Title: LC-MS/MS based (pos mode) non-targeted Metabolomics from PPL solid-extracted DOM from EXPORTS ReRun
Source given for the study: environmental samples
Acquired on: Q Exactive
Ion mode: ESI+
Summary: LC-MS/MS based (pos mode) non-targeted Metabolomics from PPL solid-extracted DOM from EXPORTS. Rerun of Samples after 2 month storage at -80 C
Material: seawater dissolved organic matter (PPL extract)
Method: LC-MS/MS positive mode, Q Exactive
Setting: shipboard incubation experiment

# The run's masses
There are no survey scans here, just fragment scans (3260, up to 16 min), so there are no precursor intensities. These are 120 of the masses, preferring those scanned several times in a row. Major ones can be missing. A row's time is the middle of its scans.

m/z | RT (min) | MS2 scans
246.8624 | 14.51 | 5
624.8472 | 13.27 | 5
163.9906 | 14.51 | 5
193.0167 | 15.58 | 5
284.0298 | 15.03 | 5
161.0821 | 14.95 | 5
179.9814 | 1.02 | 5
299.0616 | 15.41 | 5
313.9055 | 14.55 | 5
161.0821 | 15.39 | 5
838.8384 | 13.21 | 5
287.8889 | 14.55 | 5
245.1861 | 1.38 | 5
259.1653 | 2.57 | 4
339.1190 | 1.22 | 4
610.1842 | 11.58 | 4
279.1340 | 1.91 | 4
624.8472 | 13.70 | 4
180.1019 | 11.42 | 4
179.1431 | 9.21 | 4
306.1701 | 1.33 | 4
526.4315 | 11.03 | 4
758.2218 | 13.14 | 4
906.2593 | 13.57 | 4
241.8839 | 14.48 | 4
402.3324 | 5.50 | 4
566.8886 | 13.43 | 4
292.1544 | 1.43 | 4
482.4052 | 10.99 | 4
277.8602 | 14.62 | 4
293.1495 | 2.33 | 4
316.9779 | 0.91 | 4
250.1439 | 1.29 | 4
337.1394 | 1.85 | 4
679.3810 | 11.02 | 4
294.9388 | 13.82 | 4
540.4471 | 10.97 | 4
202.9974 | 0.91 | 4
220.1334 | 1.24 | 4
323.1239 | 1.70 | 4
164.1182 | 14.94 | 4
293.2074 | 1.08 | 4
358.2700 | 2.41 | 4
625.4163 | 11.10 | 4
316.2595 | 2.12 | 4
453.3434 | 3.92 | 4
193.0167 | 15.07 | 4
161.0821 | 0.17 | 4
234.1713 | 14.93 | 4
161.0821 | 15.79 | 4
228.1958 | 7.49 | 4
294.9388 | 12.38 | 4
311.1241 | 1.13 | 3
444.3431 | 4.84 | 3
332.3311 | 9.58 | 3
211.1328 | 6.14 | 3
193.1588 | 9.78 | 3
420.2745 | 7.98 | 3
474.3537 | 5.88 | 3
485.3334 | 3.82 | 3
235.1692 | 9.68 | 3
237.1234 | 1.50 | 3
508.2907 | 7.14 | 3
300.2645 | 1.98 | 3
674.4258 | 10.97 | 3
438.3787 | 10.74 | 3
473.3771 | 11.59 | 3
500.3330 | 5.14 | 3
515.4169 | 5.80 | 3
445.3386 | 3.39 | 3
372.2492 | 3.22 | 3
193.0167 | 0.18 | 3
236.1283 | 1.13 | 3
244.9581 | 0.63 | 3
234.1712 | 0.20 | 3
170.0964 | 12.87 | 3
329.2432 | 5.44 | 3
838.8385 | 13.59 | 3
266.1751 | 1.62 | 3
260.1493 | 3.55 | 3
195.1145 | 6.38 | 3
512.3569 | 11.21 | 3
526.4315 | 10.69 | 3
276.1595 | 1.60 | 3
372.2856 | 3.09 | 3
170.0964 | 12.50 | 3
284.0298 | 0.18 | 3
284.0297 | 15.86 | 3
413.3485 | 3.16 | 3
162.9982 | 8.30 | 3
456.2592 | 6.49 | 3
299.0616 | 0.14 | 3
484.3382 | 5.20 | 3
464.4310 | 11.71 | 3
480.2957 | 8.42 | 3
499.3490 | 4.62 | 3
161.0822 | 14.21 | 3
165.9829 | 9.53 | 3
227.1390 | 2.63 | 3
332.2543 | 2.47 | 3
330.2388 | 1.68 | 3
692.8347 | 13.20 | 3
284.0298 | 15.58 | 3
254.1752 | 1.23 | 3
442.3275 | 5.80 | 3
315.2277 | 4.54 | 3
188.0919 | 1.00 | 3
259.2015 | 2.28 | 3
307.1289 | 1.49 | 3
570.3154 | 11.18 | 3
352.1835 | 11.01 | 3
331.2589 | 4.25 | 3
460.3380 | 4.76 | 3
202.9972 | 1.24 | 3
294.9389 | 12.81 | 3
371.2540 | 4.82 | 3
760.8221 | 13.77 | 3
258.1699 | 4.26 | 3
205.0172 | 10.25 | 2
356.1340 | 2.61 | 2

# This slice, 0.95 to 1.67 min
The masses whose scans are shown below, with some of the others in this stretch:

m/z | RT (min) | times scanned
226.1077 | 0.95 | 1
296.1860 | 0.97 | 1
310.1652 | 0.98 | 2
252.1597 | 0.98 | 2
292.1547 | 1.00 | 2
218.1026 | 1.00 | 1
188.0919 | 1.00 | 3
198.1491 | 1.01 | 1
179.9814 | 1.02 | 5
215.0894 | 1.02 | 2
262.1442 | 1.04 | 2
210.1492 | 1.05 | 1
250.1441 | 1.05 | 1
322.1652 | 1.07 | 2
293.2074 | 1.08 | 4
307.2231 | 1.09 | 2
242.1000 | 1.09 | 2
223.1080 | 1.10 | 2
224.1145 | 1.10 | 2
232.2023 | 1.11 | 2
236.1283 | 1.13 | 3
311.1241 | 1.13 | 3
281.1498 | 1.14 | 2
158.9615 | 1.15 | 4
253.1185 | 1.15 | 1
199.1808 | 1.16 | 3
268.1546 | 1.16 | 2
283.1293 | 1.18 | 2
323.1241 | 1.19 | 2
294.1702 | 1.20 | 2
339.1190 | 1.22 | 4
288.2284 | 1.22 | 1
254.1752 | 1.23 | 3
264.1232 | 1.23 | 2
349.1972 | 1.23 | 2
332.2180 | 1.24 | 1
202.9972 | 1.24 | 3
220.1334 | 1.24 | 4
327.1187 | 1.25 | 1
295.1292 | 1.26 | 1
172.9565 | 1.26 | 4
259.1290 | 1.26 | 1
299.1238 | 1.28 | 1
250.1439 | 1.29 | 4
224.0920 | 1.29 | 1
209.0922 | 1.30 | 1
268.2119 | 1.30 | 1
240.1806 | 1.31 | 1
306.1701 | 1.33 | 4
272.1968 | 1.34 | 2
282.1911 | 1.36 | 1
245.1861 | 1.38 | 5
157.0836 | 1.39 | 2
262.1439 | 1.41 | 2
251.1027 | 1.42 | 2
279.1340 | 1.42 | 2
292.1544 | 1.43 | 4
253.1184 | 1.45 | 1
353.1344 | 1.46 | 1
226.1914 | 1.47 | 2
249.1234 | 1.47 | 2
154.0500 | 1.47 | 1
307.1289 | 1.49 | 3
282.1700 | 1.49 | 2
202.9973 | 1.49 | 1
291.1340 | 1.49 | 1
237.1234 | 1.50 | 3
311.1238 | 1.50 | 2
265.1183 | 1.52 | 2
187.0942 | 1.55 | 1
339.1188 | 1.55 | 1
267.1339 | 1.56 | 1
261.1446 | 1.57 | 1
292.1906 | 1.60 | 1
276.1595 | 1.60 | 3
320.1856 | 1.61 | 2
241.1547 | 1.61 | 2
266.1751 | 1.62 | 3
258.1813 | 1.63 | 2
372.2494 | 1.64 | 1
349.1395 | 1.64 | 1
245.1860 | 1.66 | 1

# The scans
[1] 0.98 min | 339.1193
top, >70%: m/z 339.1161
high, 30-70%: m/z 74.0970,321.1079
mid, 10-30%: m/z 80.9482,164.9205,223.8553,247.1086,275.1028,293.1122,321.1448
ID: Tentative composition C15H19N2O7+. A better scan would help confirm this.

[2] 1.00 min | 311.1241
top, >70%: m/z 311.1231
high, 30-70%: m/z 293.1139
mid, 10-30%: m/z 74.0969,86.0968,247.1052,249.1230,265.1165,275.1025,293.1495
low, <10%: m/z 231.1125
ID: Ion C14H19N2O6+, likely [M+H]+ of C14H18N2O6; structure open. (p = 0.89). Likely class: Carboxylic acids and derivatives.
Fragment ions: 311.1231: precursor | 293.1139: C14H17N2O5+ loss of H2O | 275.1025: C14H15N2O4+ loss of 2 H2O | 231.1125: C13H15N2O2+ loss of CH4O4 | 86.0968: C5H12N+ | 74.0969: C4H12N+

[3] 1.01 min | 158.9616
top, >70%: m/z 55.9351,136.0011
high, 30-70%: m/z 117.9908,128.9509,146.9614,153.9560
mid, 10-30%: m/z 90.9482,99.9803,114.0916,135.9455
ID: Likely salt cluster ion. (p = 0.80)

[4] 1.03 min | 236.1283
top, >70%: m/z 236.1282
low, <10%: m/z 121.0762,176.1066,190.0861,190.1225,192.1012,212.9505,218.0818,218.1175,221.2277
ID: Composition C13H18NO3+; not identified further. A better scan would help confirm this.

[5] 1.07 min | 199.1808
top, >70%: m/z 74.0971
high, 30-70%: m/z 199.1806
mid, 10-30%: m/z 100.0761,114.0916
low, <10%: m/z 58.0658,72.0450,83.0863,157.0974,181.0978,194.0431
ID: Ion C11H23N2O+, likely [M+H]+ of C11H22N2O; structure open. (p = 0.93). Likely class: Organic carbonic acids and derivatives.
Fragment ions: 199.1806: precursor | 114.0916: C6H12NO+ loss of C5H11N | 100.0761: C5H10NO+ loss of C6H13N | 83.0863: C6H11+ | 74.0971: C4H12N+ | 72.0450: C3H6NO+ | 58.0658: C3H8N+
Chance of each structure for C11H22N2O [M+H]+: 3-cyclohexyl-1,1-diethylurea, CCN(CC)C(=O)NC1CCCCC1, p=0.20 | none of these, p=0.80

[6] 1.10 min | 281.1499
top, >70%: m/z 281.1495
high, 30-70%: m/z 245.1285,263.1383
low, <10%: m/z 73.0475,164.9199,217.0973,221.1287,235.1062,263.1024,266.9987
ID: Composition C14H21N2O4+; not identified further. A better scan would help confirm this. (p = 0.95).
Fragment ions: 281.1495: precursor | 245.1285: C14H17N2O2+ loss of 2 H2O | 221.1287: C12H17N2O2+ loss of C2H4O2

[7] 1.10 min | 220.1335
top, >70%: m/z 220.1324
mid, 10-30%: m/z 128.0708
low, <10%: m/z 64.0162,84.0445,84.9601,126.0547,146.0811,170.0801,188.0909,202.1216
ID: Ion C13H18NO2+, likely [M+H]+ of C13H17NO2; structure open.

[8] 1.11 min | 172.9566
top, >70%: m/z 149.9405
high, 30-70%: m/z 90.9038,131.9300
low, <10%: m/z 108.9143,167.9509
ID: Likely inorganic or metal-containing ion. (p = 0.80)

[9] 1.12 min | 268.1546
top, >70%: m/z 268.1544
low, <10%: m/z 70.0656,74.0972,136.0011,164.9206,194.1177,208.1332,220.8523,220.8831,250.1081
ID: Composition C14H22NO4+; not identified further. A better scan would help confirm this.

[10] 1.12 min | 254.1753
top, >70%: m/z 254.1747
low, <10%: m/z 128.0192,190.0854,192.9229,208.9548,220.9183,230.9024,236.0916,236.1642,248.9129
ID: Composition C14H24NO3+; not identified further. A better scan would help confirm this.

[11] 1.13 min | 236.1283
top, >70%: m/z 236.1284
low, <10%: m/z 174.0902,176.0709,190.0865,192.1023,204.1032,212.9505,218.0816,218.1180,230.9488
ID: Tentative composition C13H18NO3+. (p = 0.71).
Fragment ions: 236.1284: precursor | 218.1180: C13H16NO2+ loss of H2O | 204.1032: C12H14NO2+ loss of CH4O | 192.1023: C11H14NO2+ loss of C2H4O | 190.0865: C11H12NO2+ loss of C2H6O | 176.0709: C10H10NO2+ loss of C3H8O

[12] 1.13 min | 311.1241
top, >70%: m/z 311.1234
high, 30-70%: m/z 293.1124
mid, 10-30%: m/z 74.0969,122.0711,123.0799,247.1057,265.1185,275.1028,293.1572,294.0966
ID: Composition C14H19N2O6+; not identified further. A better scan would help confirm this.

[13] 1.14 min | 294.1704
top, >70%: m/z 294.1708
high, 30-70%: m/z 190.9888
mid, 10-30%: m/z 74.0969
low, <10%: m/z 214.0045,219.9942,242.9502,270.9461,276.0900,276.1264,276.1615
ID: Tentative composition C16H24NO4+. A better scan would help confirm this.

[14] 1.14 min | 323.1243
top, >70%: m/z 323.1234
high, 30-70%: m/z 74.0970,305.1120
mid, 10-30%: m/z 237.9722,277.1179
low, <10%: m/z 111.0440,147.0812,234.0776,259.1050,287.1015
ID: Composition C15H19N2O6+; not identified further. A better scan would help confirm this.

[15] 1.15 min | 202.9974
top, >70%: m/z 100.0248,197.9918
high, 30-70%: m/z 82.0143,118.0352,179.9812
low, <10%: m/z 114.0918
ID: Reads as magnesium adduct ion (MgC4H7N2O4S+). (p = 0.50)

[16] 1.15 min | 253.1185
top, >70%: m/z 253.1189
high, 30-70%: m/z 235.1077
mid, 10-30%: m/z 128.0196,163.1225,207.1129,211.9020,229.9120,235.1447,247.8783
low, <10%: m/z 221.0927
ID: Tentative composition C12H17N2O4+.

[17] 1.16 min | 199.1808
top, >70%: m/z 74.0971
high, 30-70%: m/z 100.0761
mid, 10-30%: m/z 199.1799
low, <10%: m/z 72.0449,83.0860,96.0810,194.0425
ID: Ion C11H23N2O+, likely [M+H]+ of C11H22N2O; structure open. (p = 0.94). Likely class: Organic carbonic acids and derivatives.
Fragment ions: 199.1799: precursor | 100.0761: C5H10NO+ loss of C6H13N | 96.0810: C6H10N+ | 83.0860: C6H11+ | 74.0971: C4H12N+ | 72.0449: C3H6NO+
Chance of each structure for C11H22N2O [M+H]+: 3-cyclohexyl-1,1-diethylurea, CCN(CC)C(=O)NC1CCCCC1, p=0.20 | none of these, p=0.80

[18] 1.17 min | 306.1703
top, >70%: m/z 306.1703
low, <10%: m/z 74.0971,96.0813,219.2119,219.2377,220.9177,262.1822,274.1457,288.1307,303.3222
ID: Composition C17H24NO4+; not identified further. A better scan would help confirm this.

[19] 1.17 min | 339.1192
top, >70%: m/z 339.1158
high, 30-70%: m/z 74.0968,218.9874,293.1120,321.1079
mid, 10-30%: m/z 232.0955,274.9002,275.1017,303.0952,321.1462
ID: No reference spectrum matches. No confident formula. Small ions: 74.0968 C4H12N+.

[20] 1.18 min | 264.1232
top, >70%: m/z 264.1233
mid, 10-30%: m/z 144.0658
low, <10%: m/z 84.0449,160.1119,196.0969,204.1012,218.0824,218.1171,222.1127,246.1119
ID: Ion C14H18NO4+, likely [M+H]+ of C14H17NO4; structure open. (p = 0.74).
Fragment ions: 264.1233: precursor | 222.1127: C12H16NO3+ loss of C2H2O | 218.0824: C12H12NO3+ loss of C2H6O | 196.0969: C10H14NO3+ loss of C4H4O | 160.1119: C11H14N+ | 144.0658: C6H10NO3+ | 84.0449: C4H6NO+

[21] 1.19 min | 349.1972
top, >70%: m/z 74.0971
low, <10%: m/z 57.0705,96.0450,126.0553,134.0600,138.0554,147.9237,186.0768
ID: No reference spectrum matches. Ranked ion formulas (unconfirmed): C15H29N2O7+, score 0.67. Assuming C15H29N2O7+: assigned ions: 186.0768 C8H12NO4+, 74.0971 C4H12N+, 57.0705 C4H9+.

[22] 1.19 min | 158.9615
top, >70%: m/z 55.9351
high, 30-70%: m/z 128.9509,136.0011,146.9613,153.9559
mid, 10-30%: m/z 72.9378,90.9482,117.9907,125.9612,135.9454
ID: Likely salt cluster ion. (p = 0.80)

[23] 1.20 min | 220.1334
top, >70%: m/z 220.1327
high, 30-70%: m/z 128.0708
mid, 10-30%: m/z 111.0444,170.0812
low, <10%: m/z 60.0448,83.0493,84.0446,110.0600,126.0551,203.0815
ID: Ion C13H18NO2+, likely [M+H]+ of C13H17NO2; structure open. (p = 0.80).
Fragment ions: 220.1327: precursor | 128.0708: C6H10NO2+ loss of C7H8 | 126.0551: C6H8NO2+ loss of C7H10 | 111.0444: C6H7O2+ | 110.0600: C6H8NO+ | 84.0446: C4H6NO+ | 83.0493: C5H7O+ | 60.0448: C2H6NO+

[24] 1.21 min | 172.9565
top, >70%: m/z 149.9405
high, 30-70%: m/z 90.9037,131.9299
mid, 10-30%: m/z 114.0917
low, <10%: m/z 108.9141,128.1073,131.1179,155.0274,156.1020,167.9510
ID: Likely inorganic or metal-containing ion. (p = 0.80)

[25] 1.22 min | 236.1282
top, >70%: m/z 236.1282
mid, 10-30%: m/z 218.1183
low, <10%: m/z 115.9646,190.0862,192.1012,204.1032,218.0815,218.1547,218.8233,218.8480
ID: Tentative composition C13H18NO3+.

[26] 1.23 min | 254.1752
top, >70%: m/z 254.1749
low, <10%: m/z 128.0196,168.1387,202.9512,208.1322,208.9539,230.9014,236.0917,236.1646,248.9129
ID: Tentative composition C14H24NO3+. A better scan would help confirm this.

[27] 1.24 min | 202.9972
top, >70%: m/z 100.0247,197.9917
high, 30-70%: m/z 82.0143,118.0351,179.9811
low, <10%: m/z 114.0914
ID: Reads as magnesium adduct ion (MgC4H7N2O4S+). (p = 0.50)

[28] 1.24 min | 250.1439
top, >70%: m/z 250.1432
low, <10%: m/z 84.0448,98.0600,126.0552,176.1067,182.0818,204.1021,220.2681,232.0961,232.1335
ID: Composition C14H20NO3+; not identified further. (p = 0.94).
Fragment ions: 250.1432: precursor | 232.1335: C14H18NO2+ loss of H2O | 204.1021: C12H14NO2+ loss of C2H6O | 182.0818: C9H12NO3+ loss of C5H8 | 176.1067: C11H14NO+ loss of C3H6O2 | 126.0552: C6H8NO2+ | 98.0600: C5H8NO+ | 84.0448: C4H6NO+

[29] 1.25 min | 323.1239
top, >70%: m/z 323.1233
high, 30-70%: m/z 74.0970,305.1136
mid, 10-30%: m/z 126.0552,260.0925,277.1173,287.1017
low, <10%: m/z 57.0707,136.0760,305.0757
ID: Composition C15H19N2O6+; not identified further. (p = 0.96).
Fragment ions: 323.1233: precursor | 305.1136: C15H17N2O5+ loss of H2O | 260.0925: C14H14NO4+ loss of CH5NO2 | 136.0760: C8H10NO+ | 126.0552: C6H8NO2+ | 74.0970: C4H12N+ | 57.0707: C4H9+

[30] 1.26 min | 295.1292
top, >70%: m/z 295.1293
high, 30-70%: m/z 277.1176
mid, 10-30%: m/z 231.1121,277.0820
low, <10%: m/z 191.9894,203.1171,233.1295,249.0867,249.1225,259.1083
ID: Composition C14H19N2O5+; not identified further. A better scan would help confirm this.

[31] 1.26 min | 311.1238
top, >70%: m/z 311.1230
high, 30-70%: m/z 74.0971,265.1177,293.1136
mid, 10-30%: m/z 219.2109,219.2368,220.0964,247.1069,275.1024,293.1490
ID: Ion C14H19N2O6+, likely [M+H]+ of C14H18N2O6; structure open. (p = 0.83).
Fragment ions: 311.1230: precursor | 293.1136: C14H17N2O5+ loss of H2O | 275.1024: C14H15N2O4+ loss of 2 H2O | 74.0971: C4H12N+
Chance of each structure for C14H18N2O6 [M+H]+: O=C(O)CCCCN=CC=C1C=C(C(=O)O)NC(C(=O)O)C1, p=0.06 | NC(CC(=O)O)C(=O)C1(CC(NC=O)C(=O)O)C=CC=CC1, p=0.03 | Valine-betaxanthin, CC(C)C(N=CC=C1C=C(C(=O)O)NC(C(=O)O)C1)C(=O)O, p=0.03 | none of these, p=0.88

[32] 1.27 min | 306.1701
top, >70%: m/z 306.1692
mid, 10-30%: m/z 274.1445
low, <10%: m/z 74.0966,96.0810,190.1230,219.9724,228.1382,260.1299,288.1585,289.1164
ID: Composition C17H24NO4+; not identified further. (p = 0.98).
Fragment ions: 306.1692: precursor | 274.1445: C16H20NO3+ loss of CH4O | 228.1382: C15H18NO+ loss of C2H6O3 | 190.1230: C12H16NO+ | 96.0810: C6H10N+ | 74.0966: C4H12N+

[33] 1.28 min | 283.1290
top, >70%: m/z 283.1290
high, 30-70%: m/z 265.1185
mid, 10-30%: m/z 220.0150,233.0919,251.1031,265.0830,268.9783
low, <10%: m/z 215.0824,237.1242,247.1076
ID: Composition C13H19N2O5+; not identified further. (p = 0.99).
Fragment ions: 283.1290: precursor | 265.1185: C13H17N2O4+ loss of H2O | 251.1031: C12H15N2O4+ loss of CH4O | 247.1076: C13H15N2O3+ loss of 2 H2O | 237.1242: C12H17N2O3+ loss of CH2O2 | 233.0919: C12H13N2O3+ | 215.0824: C12H11N2O2+

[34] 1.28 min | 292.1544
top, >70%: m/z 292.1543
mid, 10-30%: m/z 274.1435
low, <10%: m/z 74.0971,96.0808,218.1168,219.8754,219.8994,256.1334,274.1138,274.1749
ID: Composition C16H22NO4+; not identified further. (p = 0.93).
Fragment ions: 292.1543: precursor | 274.1435: C16H20NO3+ loss of H2O | 256.1334: C16H18NO2+ loss of 2 H2O | 96.0808: C6H10N+ | 74.0971: C4H12N+

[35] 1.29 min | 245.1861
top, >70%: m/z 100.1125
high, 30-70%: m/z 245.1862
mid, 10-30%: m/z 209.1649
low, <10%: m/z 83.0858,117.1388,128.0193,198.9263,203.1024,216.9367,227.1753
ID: Ion C12H25N2O3+, likely [M+H]+ of C12H24N2O3; structure open. (p = 0.95).
Fragment ions: 245.1862: precursor | 227.1753: C12H23N2O2+ loss of H2O | 209.1649: C12H21N2O+ loss of 2 H2O | 117.1388: C6H17N2+ | 100.1125: C6H14N+ | 83.0858: C6H11+
Chance of each structure for C12H24N2O3 [M+H]+: 6-(6-aminohexylamino)-6-oxohexanoic acid, NCCCCCCNC(=O)CCCCC(=O)O (in silico), p=0.19 | none of these, p=0.81

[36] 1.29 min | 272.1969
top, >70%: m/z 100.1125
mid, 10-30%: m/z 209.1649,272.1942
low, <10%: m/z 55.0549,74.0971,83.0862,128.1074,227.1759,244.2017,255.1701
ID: Ion C13H26N3O3+, likely [M+H]+ of C13H25N3O3; structure open. (p = 0.78).
Fragment ions: 255.1701: C13H23N2O3+ loss of NH3 | 244.2017: C12H26N3O2+ loss of CO | 227.1759: C12H23N2O2+ loss of CH3NO | 209.1649: C12H21N2O+ loss of CH5NO2 | 100.1125: C6H14N+ | 83.0862: C6H11+ | 74.0971: C4H12N+ | 55.0549: C4H7+

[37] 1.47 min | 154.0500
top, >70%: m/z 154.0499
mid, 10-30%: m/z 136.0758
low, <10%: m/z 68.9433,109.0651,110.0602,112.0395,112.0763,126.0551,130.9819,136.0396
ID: Ion C7H8NO3+, likely [M+H]+ of C7H7NO3; structure open.

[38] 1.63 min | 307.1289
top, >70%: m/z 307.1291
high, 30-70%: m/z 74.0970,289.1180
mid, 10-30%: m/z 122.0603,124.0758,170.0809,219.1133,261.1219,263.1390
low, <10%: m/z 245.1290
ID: Tentative composition C15H19N2O5+. (p = 0.80).
Fragment ions: 307.1291: precursor | 263.1390: C14H19N2O3+ loss of CO2 | 245.1290: C14H17N2O2+ loss of CH2O3 | 219.1133: C12H15N2O2+ loss of C3H4O3 | 170.0809: C8H12NO3+ | 124.0758: C7H10NO+ | 122.0603: C7H8NO+ | 74.0970: C4H12N+

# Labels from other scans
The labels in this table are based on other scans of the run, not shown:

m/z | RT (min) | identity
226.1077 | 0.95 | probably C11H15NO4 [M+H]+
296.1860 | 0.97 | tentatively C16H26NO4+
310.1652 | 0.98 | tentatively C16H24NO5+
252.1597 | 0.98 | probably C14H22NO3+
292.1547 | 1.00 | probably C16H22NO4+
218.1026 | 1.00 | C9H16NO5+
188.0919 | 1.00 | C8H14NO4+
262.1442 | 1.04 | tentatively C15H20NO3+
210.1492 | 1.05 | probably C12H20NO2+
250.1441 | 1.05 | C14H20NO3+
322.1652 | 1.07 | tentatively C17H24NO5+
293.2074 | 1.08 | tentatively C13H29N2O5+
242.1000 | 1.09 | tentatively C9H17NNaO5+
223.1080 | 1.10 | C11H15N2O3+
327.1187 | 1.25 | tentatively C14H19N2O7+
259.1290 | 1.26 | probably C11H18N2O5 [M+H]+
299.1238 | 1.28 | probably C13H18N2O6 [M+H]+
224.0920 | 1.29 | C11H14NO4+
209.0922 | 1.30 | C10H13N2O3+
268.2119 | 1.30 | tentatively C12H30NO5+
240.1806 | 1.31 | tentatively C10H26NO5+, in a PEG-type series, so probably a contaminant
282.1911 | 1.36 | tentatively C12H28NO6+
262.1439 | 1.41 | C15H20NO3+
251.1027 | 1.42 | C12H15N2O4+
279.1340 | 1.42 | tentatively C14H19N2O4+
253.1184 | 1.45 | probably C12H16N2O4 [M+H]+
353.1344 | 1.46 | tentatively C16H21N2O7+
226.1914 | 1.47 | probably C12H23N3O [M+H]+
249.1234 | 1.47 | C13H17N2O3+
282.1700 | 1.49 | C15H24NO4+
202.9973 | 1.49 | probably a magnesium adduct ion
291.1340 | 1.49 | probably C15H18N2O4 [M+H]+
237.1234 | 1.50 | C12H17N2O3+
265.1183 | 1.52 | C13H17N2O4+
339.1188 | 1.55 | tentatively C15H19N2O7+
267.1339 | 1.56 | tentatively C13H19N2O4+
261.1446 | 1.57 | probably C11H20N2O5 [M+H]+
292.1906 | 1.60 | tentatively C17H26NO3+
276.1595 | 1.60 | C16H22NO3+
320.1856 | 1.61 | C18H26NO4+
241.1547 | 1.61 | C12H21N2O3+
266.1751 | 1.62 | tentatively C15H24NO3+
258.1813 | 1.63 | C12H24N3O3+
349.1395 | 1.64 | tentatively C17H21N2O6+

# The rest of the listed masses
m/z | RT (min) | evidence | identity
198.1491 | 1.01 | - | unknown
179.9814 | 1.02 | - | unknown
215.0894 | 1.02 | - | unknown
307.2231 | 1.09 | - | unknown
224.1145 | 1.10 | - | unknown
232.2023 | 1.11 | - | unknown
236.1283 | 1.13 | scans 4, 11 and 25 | probably C13H18NO3+
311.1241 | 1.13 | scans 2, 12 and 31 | probably C14H18N2O6 [M+H]+
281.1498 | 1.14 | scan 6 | probably C14H21N2O4+
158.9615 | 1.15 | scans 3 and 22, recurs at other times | probably a salt cluster ion (perhaps background, or a peak's tail)
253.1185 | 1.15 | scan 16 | tentatively C12H17N2O4+
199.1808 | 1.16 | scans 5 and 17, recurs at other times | probably C11H22N2O [M+H]+ (perhaps background, or a peak's tail)
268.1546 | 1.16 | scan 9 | probably C14H22NO4+
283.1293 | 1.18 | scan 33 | C13H19N2O5+
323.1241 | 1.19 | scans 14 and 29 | probably C15H19N2O6+
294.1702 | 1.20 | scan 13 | tentatively C16H24NO4+
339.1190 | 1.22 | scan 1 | tentatively C15H19N2O7+
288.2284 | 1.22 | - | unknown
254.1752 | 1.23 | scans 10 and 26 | probably C14H24NO3+
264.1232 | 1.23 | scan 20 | probably C14H17NO4 [M+H]+
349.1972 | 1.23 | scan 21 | unknown
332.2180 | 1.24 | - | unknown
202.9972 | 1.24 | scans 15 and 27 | probably a magnesium adduct ion
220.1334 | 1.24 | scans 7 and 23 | probably C13H17NO2 [M+H]+
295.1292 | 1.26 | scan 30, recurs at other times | probably C14H19N2O5+ (perhaps background, or a peak's tail)
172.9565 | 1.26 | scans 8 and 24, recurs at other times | probably an inorganic or metal-containing ion (perhaps background, or a peak's tail)
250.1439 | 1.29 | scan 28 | C14H20NO3+
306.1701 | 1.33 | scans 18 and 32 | probably C17H24NO4+
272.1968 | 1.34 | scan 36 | probably C13H25N3O3 [M+H]+
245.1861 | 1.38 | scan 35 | probably C12H24N2O3 [M+H]+
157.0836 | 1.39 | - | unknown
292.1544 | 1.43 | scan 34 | C16H22NO4+
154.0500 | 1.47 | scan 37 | probably C7H7NO3 [M+H]+
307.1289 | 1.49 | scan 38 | tentatively C15H19N2O5+
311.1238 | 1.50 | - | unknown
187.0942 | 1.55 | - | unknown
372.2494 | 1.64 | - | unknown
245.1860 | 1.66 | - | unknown